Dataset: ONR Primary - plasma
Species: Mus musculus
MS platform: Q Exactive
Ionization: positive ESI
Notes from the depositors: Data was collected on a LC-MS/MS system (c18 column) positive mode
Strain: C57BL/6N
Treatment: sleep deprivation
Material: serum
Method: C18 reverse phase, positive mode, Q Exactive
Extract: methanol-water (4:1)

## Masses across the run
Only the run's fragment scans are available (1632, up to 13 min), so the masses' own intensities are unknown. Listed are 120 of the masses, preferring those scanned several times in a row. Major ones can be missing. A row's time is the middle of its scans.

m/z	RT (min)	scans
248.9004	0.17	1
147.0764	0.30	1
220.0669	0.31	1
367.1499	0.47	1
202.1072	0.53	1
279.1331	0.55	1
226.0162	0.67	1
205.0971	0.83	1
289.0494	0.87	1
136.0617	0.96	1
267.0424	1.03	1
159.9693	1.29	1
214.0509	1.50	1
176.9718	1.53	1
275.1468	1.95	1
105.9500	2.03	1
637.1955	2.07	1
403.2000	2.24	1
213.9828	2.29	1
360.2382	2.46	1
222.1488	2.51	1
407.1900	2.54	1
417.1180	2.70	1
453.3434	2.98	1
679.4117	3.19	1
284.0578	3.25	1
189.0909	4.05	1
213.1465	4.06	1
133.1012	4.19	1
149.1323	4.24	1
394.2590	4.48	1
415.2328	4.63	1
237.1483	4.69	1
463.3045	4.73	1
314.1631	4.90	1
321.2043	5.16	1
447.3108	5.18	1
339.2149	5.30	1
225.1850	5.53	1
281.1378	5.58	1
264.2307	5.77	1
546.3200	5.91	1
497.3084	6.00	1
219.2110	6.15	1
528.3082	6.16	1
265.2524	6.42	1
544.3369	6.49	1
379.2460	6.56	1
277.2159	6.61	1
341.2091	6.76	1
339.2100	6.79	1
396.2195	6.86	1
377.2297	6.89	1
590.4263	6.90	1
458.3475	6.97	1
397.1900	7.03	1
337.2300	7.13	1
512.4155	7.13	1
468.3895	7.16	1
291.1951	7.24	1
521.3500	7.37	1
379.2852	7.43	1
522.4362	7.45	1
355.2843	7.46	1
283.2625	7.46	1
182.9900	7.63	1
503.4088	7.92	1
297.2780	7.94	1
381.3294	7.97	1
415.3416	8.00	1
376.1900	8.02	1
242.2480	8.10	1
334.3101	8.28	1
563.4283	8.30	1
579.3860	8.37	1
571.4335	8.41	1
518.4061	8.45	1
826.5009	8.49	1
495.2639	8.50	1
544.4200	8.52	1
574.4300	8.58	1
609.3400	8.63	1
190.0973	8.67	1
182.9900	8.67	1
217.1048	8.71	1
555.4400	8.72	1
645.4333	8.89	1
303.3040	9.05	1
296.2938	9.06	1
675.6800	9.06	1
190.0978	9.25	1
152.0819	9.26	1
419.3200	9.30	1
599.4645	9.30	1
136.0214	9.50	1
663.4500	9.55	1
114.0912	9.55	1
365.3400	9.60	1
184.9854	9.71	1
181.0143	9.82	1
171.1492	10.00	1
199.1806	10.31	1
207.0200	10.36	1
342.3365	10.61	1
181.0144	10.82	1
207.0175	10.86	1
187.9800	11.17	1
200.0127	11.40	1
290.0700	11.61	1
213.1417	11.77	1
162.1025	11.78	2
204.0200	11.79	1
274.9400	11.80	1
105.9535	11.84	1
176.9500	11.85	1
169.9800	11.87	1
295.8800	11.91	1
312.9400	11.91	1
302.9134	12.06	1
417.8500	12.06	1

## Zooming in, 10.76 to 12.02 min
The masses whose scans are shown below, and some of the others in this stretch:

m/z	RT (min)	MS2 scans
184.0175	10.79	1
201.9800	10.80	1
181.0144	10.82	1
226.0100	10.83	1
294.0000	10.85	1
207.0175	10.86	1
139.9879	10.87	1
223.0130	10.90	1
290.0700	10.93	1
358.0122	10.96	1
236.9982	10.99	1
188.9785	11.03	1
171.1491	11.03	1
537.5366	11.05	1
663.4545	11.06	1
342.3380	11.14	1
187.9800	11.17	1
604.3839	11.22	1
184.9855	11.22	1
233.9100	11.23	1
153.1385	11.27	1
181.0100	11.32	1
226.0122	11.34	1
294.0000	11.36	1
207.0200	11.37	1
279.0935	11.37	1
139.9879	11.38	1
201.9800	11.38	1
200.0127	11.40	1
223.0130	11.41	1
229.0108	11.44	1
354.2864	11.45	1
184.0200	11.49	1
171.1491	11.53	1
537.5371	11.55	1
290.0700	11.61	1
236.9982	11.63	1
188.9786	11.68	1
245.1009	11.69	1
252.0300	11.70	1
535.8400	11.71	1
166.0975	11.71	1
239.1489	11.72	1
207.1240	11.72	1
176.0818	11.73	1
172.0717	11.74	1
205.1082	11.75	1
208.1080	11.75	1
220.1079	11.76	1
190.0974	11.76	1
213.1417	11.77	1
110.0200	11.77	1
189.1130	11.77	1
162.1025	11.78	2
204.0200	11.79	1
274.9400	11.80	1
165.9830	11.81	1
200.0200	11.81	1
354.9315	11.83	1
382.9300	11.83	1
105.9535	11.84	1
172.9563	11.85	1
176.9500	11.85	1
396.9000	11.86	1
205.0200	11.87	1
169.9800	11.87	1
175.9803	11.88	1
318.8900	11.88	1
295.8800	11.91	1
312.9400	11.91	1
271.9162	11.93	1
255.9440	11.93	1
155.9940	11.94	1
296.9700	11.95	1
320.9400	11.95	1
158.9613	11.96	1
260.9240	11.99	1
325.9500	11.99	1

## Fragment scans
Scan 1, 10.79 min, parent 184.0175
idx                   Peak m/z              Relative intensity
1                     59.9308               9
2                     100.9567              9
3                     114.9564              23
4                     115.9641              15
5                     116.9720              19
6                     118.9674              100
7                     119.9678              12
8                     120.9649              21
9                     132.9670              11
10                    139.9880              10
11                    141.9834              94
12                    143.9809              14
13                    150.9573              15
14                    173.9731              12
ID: Reads as inorganic or metal-containing ion.

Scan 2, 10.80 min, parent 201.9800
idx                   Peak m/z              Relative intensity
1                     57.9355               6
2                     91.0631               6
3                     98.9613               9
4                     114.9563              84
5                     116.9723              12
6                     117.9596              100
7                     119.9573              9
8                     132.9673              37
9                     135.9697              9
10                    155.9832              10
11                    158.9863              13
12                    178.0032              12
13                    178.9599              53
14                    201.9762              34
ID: Reads as inorganic or metal-containing ion.

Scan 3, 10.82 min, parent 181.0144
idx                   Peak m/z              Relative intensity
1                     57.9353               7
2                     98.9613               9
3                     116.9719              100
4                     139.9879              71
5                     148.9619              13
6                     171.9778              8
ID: Reads as inorganic or metal-containing ion.

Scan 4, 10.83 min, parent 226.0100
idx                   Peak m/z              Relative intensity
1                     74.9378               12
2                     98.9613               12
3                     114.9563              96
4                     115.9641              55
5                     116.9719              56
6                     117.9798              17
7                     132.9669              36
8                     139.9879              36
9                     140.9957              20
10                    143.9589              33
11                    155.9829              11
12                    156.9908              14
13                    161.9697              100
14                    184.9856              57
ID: Reads as inorganic or metal-containing ion.

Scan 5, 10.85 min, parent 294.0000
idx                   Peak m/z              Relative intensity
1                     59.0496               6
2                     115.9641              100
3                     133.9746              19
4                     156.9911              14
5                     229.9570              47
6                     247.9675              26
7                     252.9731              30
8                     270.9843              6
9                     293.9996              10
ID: Reads as inorganic or metal-containing ion.

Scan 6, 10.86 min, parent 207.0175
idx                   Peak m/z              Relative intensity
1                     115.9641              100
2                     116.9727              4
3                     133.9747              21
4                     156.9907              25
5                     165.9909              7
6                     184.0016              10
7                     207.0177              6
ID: Reads as inorganic or metal-containing ion.

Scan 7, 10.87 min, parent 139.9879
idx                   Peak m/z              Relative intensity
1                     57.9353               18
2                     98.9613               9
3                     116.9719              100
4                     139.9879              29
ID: Reads as inorganic or metal-containing ion. A better scan would help confirm this.

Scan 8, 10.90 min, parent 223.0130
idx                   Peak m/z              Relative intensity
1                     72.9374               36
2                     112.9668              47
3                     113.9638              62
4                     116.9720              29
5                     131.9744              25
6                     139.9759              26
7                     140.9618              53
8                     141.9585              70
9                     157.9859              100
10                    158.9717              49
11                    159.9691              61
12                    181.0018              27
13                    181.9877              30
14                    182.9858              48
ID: Reads as inorganic or metal-containing ion.

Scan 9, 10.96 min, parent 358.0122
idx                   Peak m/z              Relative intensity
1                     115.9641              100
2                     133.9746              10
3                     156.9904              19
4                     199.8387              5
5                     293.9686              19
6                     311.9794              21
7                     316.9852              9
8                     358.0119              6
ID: Reads as inorganic or metal-containing ion.

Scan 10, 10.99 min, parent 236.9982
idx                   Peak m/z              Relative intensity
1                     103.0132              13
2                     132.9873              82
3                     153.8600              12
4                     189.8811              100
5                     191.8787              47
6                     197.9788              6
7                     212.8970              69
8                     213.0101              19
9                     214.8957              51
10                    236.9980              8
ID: Reads as inorganic or metal-containing ion.

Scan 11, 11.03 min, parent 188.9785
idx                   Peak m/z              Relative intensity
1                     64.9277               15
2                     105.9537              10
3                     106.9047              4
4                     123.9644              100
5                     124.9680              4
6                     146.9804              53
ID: Reads as inorganic or metal-containing ion.

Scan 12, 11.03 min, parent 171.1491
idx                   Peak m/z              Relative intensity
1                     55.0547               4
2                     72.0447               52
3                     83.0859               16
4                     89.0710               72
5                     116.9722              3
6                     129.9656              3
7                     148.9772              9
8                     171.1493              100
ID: Fragment formulas: 89.0710 C3H9N2O+, 83.0859 C6H11+, 72.0447 C3H6NO+, 55.0547 C4H7+. Ion C9H19N2O+, likely [M+H]+ of C9H18N2O; structure open.
Candidates for C9H18N2O [M+H]+, with the chance of each: 3-Cyclohexyl-1,1-dimethylurea, CN(C)C(=O)NC1CCCCC1 (0.28); not listed (0.72)

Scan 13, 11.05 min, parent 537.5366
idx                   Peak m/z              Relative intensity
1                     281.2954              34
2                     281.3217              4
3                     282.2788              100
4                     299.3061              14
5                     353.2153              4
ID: Fragments: 299.3061 C18H39N2O+, 282.2788 C18H36NO+, 281.2954 C18H37N2+. [M+H]+ of C34H68N2O2; probably N-[2-(hexadecanoylamino)ethyl]hexadecanamide, CCCCCCCCCCCCCCCC(=O)NCCNC(=O)CCCCCCCCCCCCCCC or a near isomer.

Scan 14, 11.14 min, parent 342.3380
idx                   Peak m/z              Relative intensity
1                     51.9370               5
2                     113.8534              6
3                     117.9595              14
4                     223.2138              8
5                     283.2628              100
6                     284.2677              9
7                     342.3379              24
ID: Best ion formula, uncertain: C21H44NO2+.

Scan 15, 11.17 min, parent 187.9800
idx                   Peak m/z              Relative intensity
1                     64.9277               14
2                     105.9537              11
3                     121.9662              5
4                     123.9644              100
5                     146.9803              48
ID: Reads as inorganic or metal-containing ion.

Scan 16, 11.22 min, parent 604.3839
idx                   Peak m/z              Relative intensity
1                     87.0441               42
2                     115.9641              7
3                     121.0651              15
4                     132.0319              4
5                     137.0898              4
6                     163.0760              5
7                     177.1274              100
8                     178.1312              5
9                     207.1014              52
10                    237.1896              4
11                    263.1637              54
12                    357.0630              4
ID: Peaks explained: 263.1637 C16H23O3+, 207.1014 C12H15O3+, 177.1274 C12H17O+. Likely Cc1cc(CCC(=O)OCCOCCOCCOC(=O)CCc2cc(C)c(O)c(C(C)(C)C)c2)cc(C(C)(C)C)c1O (C34H50O8, [M+NH4]+). Class: Benzene and substituted derivatives.
Candidates for C34H50O8 [M+NH4]+, with the chance of each: Cc1cc(CCC(=O)OCCOCCOCCOC(=O)CCc2cc(C)c(O)c(C(C)(C)C)c2)cc(C(C)(C)C)c1O (0.84); not listed (0.16)

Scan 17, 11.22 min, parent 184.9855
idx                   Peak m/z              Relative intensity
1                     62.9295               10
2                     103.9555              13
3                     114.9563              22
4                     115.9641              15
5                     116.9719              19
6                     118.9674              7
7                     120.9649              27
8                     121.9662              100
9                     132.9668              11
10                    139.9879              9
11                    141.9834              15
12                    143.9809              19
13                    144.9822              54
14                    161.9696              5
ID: Reads as inorganic or metal-containing ion.

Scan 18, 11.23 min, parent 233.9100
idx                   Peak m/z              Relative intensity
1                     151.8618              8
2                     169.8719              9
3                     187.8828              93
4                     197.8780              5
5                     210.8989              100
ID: Reads as inorganic or metal-containing ion.

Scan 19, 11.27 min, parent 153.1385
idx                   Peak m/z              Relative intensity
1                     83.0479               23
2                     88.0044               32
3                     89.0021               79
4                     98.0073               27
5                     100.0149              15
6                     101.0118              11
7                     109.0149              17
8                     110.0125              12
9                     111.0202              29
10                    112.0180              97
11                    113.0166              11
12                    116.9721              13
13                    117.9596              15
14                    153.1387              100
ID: Best ion formula, uncertain: C9H17N2+. This ion alone may not settle the call. Some main peaks are unassigned, so the spectrum may be mixed.

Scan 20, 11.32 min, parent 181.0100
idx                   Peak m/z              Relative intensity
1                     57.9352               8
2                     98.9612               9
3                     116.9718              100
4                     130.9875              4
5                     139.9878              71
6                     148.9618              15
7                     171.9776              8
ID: Reads as inorganic or metal-containing ion.

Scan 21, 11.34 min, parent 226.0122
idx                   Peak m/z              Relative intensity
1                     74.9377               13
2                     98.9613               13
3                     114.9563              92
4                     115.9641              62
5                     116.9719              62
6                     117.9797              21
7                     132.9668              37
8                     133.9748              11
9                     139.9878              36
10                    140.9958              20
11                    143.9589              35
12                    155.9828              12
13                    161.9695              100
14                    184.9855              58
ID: Reads as inorganic or metal-containing ion.

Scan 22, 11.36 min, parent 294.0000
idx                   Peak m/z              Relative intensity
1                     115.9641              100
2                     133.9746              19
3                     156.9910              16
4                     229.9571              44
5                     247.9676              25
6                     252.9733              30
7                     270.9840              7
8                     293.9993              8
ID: Reads as inorganic or metal-containing ion.

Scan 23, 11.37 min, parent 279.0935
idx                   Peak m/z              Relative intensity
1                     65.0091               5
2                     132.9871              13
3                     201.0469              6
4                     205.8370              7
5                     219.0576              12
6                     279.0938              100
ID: Losses from the precursor: C6H6 to 201.0469. Best ion formula, uncertain: C18H16OP+.

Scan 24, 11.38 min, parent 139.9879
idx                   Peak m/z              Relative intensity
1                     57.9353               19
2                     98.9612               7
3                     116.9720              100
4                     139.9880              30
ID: Reads as inorganic or metal-containing ion. A better scan would help confirm this.

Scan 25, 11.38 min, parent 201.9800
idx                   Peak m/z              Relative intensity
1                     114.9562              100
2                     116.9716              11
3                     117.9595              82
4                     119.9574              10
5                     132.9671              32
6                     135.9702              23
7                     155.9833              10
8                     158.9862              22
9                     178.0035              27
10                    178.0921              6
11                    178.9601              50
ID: Reads as inorganic or metal-containing ion.

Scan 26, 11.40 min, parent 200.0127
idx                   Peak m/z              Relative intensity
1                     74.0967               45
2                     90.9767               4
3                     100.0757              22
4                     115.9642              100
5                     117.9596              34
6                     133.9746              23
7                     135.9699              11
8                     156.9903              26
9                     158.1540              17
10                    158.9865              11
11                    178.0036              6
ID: Reads as inorganic or metal-containing ion.

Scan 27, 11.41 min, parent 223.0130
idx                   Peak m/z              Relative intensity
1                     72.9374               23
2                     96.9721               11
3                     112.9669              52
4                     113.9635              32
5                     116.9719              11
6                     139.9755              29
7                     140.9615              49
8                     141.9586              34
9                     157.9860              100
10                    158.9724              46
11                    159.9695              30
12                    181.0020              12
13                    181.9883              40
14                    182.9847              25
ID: Reads as inorganic or metal-containing ion.

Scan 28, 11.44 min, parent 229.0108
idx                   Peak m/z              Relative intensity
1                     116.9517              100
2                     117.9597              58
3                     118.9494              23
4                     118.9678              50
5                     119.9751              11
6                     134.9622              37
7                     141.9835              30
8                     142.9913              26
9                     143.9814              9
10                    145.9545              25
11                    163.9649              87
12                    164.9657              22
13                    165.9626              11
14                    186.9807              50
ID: Reads as inorganic or metal-containing ion.

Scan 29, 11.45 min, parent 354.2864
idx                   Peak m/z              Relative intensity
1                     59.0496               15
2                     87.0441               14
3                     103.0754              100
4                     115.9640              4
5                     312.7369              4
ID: Fragments: 103.0754 C5H11O2+, 59.0496 C3H7O+. Ion C17H40NO6+, likely [M+NH4]+ of C17H36O6; structure open. Class: Organooxygen compounds.
Candidates for C17H36O6 [M+NH4]+, with the chance of each: CCCCOCCOCCOCOCCOCCOCCCC (0.42); not listed (0.58)

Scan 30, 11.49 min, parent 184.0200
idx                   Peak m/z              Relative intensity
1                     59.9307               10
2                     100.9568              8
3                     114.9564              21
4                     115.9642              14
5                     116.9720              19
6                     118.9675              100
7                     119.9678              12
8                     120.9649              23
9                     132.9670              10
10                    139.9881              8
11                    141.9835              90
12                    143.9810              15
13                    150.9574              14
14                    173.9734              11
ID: Reads as inorganic or metal-containing ion.

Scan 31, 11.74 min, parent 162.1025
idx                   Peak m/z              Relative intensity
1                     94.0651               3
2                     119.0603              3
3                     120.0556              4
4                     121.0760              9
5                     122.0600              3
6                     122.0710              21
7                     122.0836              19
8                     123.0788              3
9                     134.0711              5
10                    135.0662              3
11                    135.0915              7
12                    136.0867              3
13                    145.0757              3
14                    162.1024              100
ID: Assigned ions: 122.0710 C6H8N3+, 121.0760 C7H9N2+. The ion is C9H12N3+. Possibly formed in the source.

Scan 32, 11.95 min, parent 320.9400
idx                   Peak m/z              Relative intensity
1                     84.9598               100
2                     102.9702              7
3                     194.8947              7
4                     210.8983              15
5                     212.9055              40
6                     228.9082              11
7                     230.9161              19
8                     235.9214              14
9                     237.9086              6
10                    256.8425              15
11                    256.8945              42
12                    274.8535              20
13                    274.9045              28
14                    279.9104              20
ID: Reads as inorganic or metal-containing ion.

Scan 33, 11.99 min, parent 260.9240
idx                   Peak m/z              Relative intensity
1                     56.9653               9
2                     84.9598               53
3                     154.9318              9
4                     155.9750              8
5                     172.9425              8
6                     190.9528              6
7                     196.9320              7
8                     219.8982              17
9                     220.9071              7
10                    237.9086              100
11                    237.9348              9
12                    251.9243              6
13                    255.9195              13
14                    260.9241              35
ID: Reads as inorganic or metal-containing ion.

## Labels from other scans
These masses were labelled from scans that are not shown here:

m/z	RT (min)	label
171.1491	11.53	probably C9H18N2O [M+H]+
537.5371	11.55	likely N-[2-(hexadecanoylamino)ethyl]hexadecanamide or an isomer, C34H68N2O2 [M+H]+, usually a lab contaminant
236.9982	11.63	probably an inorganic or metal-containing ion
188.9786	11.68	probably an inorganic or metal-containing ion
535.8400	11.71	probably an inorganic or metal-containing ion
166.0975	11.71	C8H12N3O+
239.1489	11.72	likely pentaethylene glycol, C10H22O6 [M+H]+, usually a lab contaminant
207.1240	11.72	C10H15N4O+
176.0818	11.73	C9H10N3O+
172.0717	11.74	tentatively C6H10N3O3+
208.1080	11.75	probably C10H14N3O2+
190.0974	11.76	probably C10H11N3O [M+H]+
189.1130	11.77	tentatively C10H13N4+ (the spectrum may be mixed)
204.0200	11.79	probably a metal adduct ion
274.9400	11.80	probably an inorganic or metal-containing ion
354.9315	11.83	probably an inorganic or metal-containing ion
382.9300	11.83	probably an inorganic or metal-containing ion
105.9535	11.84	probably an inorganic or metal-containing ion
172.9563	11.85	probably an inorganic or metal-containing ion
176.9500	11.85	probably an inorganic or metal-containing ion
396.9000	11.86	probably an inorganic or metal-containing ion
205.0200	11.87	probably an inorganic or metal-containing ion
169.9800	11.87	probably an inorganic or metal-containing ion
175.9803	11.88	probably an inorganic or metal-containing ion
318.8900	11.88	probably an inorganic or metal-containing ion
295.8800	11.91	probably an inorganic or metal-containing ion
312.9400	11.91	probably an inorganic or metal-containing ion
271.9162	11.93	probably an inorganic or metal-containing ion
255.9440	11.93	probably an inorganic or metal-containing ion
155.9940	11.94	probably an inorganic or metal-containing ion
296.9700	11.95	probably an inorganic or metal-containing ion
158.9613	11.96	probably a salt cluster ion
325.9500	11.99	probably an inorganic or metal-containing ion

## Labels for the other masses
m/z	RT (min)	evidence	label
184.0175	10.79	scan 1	probably an inorganic or metal-containing ion
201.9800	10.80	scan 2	probably an inorganic or metal-containing ion
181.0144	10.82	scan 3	probably an inorganic or metal-containing ion
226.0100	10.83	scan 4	probably an inorganic or metal-containing ion
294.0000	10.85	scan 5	probably an inorganic or metal-containing ion
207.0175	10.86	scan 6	probably an inorganic or metal-containing ion
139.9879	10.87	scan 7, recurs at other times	probably an inorganic or metal-containing ion (perhaps background, or a peak's tail)
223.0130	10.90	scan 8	probably an inorganic or metal-containing ion
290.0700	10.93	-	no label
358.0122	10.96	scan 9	probably an inorganic or metal-containing ion
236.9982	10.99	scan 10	probably an inorganic or metal-containing ion
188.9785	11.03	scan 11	probably an inorganic or metal-containing ion
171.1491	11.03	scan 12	probably C9H18N2O [M+H]+
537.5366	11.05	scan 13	likely N-[2-(hexadecanoylamino)ethyl]hexadecanamide or an isomer, C34H68N2O2 [M+H]+, usually a lab contaminant
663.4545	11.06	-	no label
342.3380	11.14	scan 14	tentatively C21H44NO2+
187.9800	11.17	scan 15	probably an inorganic or metal-containing ion
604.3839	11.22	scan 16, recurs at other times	likely Cc1cc(CCC(=O)OCCOCCOCCOC(=O)CCc2cc(C)c(O)c(C(C)(C)C)c2)cc(C(C)(C)C)c1O, C34H50O8 [M+NH4]+, usually a lab contaminant (perhaps background, or a peak's tail)
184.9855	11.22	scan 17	probably an inorganic or metal-containing ion
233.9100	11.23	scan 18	probably an inorganic or metal-containing ion
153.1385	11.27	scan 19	tentatively C9H17N2+ (the spectrum may be mixed)
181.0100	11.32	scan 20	probably an inorganic or metal-containing ion
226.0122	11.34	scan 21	probably an inorganic or metal-containing ion
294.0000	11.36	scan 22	probably an inorganic or metal-containing ion
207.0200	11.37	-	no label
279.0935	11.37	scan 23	tentatively C18H16OP+
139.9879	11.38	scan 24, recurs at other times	probably an inorganic or metal-containing ion (perhaps background, or a peak's tail)
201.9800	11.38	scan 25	probably an inorganic or metal-containing ion
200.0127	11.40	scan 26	probably an inorganic or metal-containing ion
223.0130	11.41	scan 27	probably an inorganic or metal-containing ion
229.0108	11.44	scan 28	probably an inorganic or metal-containing ion
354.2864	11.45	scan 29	probably C17H36O6 [M+NH4]+
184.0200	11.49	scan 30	probably an inorganic or metal-containing ion
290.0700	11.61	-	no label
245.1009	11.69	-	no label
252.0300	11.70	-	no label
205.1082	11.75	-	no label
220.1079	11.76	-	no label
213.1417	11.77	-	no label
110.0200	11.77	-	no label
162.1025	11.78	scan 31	C9H12N3+
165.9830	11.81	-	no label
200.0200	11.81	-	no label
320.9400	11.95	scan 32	probably an inorganic or metal-containing ion
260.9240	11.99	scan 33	probably an inorganic or metal-containing ion